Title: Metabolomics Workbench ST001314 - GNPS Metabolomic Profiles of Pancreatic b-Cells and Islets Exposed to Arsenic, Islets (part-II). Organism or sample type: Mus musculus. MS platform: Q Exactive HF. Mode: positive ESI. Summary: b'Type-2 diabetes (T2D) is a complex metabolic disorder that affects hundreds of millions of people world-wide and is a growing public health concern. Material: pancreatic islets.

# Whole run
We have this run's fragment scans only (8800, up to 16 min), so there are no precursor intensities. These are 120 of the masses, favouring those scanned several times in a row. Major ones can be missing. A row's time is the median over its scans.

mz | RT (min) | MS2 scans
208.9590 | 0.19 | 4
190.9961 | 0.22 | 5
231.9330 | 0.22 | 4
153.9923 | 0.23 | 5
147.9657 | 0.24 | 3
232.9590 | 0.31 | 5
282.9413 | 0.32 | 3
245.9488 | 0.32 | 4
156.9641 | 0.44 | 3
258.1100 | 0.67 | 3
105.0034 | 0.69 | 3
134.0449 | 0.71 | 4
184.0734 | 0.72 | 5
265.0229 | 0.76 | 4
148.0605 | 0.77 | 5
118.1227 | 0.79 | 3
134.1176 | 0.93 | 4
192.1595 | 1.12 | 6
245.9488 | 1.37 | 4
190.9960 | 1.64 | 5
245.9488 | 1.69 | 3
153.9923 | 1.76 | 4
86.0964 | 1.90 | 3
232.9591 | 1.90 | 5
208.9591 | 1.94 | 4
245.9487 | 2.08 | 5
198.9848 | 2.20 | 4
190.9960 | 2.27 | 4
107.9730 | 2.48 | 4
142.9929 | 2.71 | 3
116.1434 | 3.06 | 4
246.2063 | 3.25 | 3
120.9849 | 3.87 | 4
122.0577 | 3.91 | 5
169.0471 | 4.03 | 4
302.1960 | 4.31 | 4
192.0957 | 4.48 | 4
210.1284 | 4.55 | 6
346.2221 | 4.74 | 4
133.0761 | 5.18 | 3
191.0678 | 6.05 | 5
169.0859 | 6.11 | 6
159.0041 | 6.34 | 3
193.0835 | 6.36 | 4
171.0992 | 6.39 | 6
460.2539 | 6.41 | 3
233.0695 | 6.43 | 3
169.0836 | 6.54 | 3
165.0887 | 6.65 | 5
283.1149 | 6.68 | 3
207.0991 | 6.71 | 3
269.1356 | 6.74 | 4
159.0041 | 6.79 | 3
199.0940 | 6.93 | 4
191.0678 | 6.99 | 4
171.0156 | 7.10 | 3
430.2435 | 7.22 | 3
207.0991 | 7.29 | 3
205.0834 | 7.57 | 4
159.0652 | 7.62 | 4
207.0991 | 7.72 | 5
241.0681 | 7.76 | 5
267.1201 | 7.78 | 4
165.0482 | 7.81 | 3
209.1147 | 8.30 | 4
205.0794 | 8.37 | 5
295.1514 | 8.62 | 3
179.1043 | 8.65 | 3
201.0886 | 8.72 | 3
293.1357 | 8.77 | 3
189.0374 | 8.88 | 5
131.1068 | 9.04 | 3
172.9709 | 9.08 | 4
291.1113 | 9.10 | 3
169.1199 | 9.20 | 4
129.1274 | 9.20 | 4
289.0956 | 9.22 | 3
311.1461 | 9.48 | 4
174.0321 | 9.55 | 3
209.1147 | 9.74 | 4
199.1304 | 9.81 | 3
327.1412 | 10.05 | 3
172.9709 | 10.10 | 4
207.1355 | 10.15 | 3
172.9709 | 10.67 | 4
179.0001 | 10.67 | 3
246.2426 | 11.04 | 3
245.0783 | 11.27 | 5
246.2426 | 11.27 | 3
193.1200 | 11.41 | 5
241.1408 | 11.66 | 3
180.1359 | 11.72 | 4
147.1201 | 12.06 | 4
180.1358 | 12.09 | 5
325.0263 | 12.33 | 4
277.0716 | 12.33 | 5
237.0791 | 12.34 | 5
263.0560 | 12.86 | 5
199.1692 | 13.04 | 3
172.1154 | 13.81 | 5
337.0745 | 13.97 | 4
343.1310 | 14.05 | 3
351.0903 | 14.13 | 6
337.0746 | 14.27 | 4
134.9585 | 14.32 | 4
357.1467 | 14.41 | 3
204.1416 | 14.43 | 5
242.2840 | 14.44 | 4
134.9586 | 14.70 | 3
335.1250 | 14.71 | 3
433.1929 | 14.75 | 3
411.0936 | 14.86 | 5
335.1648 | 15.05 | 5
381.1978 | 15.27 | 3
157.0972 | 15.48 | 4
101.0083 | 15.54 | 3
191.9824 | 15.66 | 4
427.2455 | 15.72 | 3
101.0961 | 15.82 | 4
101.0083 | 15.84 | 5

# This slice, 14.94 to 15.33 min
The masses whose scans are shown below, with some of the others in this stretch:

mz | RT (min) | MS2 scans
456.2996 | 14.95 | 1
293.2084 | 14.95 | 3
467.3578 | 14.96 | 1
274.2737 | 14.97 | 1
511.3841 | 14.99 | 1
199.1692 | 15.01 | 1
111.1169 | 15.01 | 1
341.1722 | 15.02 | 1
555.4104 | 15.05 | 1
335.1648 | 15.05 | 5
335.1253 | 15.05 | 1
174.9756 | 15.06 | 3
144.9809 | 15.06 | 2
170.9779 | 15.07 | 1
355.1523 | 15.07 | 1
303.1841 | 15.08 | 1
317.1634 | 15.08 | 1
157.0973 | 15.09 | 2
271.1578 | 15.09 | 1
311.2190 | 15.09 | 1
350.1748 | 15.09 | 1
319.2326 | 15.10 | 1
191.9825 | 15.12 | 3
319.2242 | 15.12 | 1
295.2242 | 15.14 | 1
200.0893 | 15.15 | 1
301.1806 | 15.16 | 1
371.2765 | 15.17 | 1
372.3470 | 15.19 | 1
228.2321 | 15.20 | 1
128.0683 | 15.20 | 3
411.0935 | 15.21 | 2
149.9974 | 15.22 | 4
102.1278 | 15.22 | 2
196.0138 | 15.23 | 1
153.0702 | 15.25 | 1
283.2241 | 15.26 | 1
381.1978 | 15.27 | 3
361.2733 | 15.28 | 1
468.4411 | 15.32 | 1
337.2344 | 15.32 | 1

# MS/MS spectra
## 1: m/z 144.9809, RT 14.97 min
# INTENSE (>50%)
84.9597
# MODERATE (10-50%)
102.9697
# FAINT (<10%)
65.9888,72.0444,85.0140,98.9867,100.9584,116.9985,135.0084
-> Likely inorganic or metal-containing ion. Confidence 0.80.

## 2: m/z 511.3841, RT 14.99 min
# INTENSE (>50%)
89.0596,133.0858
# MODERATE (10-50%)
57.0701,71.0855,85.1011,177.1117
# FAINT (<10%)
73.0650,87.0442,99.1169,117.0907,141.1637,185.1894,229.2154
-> Tentatively CCCCCCCCCCOCCOCCOCCOCCOCCOCCOCCOCCO or a related isomer (C26H54O9, [M+H]+). Confidence 0.62. Class: Organooxygen compounds.
Peak formulas, by exact mass: 57.0701 C4H9+; 71.0855 C5H11+; 73.0650 C4H9O+; 85.1011 C6H13+; 87.0442 C4H7O2+; 89.0596 C4H9O2+; 117.0907 C6H13O2+; 133.0858 C6H13O3+; 141.1637 C10H21+; 177.1117 C8H17O4+; 185.1894 C12H25O+; 229.2154 C14H29O2+

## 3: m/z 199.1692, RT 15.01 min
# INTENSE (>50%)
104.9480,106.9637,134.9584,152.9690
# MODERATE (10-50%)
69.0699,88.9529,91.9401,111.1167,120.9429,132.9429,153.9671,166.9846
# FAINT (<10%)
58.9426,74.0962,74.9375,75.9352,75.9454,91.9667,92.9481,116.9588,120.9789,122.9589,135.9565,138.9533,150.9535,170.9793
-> Ion formula C12H23O2+; adduct and structure open. Possibly formed in the source. Much of the strong signal is not assigned to this ion.

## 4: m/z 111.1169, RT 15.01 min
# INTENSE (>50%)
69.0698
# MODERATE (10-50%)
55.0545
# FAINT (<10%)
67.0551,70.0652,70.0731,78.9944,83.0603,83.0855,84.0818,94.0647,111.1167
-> Ion formula C8H15+; adduct and structure open. This scan alone may not settle the call. Confidence 0.98.
Candidates for C8H16O [M+H-H2O]+, with the chance of each: 24% Octanal, CCCCCCCC=O; 6% 1-Octen-3-ol, C=CC(O)CCCCC; 5% 2-Octen-4-ol, CC=CC(O)CCCC; 3% 3-Octen-2-ol, CCCCC=CC(C)O; 62% something else
Peak formulas, by exact mass: 55.0545 C4H7+ (loss of C4H8); 69.0698 C5H9+ (loss of C3H6); 83.0855 C6H11+ (loss of C2H4); 111.1167 C8H15+ (precursor)

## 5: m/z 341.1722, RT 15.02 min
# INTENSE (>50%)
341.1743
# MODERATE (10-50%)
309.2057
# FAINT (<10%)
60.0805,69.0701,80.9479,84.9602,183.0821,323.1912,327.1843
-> Unknown.

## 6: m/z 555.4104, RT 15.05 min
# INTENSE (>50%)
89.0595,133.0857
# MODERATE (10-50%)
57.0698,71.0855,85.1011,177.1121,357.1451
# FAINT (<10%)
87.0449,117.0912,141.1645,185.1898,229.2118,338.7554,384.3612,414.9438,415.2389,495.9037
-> Tentatively CCCCCCCCCCOCCOCCOCCOCCOCCOCCOCCOCCOCCO or a related isomer (C28H58O10, [M+H]+). Confidence 0.51. Class: Organooxygen compounds.
Peak formulas, by exact mass: 57.0698 C4H9+; 71.0855 C5H11+; 85.1011 C6H13+; 87.0449 C4H7O2+; 89.0595 C4H9O2+; 117.0912 C6H13O2+; 133.0857 C6H13O3+; 141.1645 C10H21+; 177.1121 C8H17O4+; 185.1898 C12H25O+

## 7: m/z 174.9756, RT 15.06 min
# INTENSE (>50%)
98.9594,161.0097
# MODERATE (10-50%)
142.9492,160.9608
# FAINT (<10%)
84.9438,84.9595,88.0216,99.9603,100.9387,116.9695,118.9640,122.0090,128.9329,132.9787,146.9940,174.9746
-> Likely inorganic or metal-containing ion. Confidence 0.80.

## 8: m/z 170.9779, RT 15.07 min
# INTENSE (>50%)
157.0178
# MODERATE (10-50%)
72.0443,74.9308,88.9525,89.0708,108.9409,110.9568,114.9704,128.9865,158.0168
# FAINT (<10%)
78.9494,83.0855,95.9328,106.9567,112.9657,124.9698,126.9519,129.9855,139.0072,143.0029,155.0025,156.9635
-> Neutral losses: C2H4O2 to 110.9568.

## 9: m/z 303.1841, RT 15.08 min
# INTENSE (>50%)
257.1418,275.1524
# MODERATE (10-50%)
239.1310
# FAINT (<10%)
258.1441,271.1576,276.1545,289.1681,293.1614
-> Likely metal adduct ion. Confidence 0.65.

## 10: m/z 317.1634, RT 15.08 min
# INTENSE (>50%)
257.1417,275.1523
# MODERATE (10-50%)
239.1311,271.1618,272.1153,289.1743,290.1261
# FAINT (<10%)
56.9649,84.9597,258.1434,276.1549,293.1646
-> Neutral losses: C2H2O to 275.1523, C2H4O2 to 257.1417.

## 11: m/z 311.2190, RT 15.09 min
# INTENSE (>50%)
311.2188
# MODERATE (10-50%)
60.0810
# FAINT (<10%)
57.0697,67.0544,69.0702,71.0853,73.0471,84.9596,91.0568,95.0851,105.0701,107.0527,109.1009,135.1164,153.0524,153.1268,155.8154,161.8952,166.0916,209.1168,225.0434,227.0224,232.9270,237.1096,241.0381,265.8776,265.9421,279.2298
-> C16H32NaO4+; most likely C16H32O4 as [M+Na]+. No structure assigned.

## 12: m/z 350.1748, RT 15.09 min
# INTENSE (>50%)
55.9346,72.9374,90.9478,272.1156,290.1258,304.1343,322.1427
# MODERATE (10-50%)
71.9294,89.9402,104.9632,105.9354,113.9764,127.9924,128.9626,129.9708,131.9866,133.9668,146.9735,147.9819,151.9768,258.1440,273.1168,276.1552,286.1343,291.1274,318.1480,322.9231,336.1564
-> Likely iron adduct ion: FeC15H34O5+. This scan alone may not settle the call. Confidence 0.82.

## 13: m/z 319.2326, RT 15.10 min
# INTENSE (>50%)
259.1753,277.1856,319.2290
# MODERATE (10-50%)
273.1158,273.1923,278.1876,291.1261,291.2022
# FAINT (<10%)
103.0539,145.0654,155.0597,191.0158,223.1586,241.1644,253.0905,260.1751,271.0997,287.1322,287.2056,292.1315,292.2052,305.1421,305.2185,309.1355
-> Neutral losses: C2H4 to 291.2022, C3H6 to 277.1856.

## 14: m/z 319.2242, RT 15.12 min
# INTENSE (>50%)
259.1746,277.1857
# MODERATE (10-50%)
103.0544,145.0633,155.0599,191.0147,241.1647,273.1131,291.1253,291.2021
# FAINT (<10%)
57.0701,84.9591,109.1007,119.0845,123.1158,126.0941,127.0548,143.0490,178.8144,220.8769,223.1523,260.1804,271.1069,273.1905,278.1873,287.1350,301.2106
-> No annotation.

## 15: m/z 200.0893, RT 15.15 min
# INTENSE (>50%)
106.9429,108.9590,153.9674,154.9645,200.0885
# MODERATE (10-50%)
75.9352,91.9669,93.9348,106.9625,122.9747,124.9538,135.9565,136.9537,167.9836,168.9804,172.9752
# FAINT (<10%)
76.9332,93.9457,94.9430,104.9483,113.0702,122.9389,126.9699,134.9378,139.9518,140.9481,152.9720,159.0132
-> Likely inorganic or metal-containing ion. Confidence 0.80.

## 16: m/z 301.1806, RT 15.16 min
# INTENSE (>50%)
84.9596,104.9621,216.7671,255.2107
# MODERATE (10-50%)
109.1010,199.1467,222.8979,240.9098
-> C14H30NaO3S+; most likely C14H30O3S as [M+Na]+. No structure assigned.

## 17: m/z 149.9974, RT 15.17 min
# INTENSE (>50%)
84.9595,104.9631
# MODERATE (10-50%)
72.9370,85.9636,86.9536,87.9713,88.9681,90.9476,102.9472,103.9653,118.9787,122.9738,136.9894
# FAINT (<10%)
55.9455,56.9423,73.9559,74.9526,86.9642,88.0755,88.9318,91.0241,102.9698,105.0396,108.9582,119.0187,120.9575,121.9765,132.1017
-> Likely inorganic or metal-containing ion. Confidence 0.80.

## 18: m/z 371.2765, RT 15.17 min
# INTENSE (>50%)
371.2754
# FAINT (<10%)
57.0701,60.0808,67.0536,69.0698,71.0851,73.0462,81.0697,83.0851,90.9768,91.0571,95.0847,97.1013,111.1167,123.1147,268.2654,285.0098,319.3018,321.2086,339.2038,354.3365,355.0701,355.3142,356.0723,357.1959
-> Unassigned.

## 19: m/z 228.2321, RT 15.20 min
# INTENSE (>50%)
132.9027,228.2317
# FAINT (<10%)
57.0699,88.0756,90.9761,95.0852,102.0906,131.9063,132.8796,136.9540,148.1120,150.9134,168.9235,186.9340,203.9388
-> Best ion formula, uncertain: C14H30NO+.

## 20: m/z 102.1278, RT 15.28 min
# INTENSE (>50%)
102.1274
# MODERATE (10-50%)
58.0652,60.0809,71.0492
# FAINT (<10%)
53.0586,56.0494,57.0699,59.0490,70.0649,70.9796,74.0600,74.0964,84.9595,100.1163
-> Ion formula C6H16N+; adduct and structure open.

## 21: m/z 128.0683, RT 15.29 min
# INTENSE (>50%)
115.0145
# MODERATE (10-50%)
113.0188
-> Ion formula C4H11NNaO2+; adduct and structure open. Another ion of the same compound would help confirm this. Much of the strong signal is not assigned to this ion.

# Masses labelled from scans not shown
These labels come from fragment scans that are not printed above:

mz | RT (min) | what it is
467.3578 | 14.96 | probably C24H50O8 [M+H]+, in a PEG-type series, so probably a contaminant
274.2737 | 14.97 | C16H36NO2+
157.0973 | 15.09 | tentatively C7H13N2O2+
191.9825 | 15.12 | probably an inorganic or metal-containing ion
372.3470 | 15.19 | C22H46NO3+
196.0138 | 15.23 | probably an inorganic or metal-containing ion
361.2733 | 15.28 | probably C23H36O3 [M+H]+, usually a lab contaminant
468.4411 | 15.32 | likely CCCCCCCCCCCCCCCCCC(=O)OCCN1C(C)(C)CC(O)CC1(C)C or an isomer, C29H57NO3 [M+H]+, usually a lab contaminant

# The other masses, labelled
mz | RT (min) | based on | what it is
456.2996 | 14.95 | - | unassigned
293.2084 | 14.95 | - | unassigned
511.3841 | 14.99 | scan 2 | tentatively CCCCCCCCCCOCCOCCOCCOCCOCCOCCOCCOCCO or an isomer, C26H54O9 [M+H]+, usually a lab contaminant
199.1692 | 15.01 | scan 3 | probably C12H23O2+ (the spectrum may be mixed)
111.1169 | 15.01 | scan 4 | probably C8H15+
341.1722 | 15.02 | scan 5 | unassigned
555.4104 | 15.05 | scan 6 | tentatively CCCCCCCCCCOCCOCCOCCOCCOCCOCCOCCOCCOCCO or an isomer, C28H58O10 [M+H]+, usually a lab contaminant
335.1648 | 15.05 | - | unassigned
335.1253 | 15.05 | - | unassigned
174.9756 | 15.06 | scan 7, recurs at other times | probably an inorganic or metal-containing ion (perhaps background, or a peak's tail)
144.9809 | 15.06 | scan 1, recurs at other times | probably an inorganic or metal-containing ion (perhaps background, or a peak's tail)
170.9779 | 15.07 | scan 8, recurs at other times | unassigned (perhaps background, or a peak's tail)
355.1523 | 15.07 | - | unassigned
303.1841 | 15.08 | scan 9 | probably a metal adduct ion
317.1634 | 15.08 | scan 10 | unassigned
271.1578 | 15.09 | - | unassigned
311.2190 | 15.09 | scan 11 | probably C16H32O4 [M+Na]+
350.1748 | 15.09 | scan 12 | probably an iron adduct ion
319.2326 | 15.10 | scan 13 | unassigned
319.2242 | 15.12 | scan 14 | unassigned
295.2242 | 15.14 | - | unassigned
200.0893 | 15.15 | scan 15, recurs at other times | probably an inorganic or metal-containing ion (perhaps background, or a peak's tail)
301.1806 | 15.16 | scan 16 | probably C14H30O3S [M+Na]+
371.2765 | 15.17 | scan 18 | unassigned
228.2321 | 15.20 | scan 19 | tentatively C14H30NO+
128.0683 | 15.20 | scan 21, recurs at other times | probably C4H11NNaO2+ (the spectrum may be mixed) (perhaps background, or a peak's tail)
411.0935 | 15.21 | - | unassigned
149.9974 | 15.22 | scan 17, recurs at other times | probably an inorganic or metal-containing ion (perhaps background, or a peak's tail)
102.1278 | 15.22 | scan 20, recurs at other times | probably C6H16N+ (perhaps background, or a peak's tail)
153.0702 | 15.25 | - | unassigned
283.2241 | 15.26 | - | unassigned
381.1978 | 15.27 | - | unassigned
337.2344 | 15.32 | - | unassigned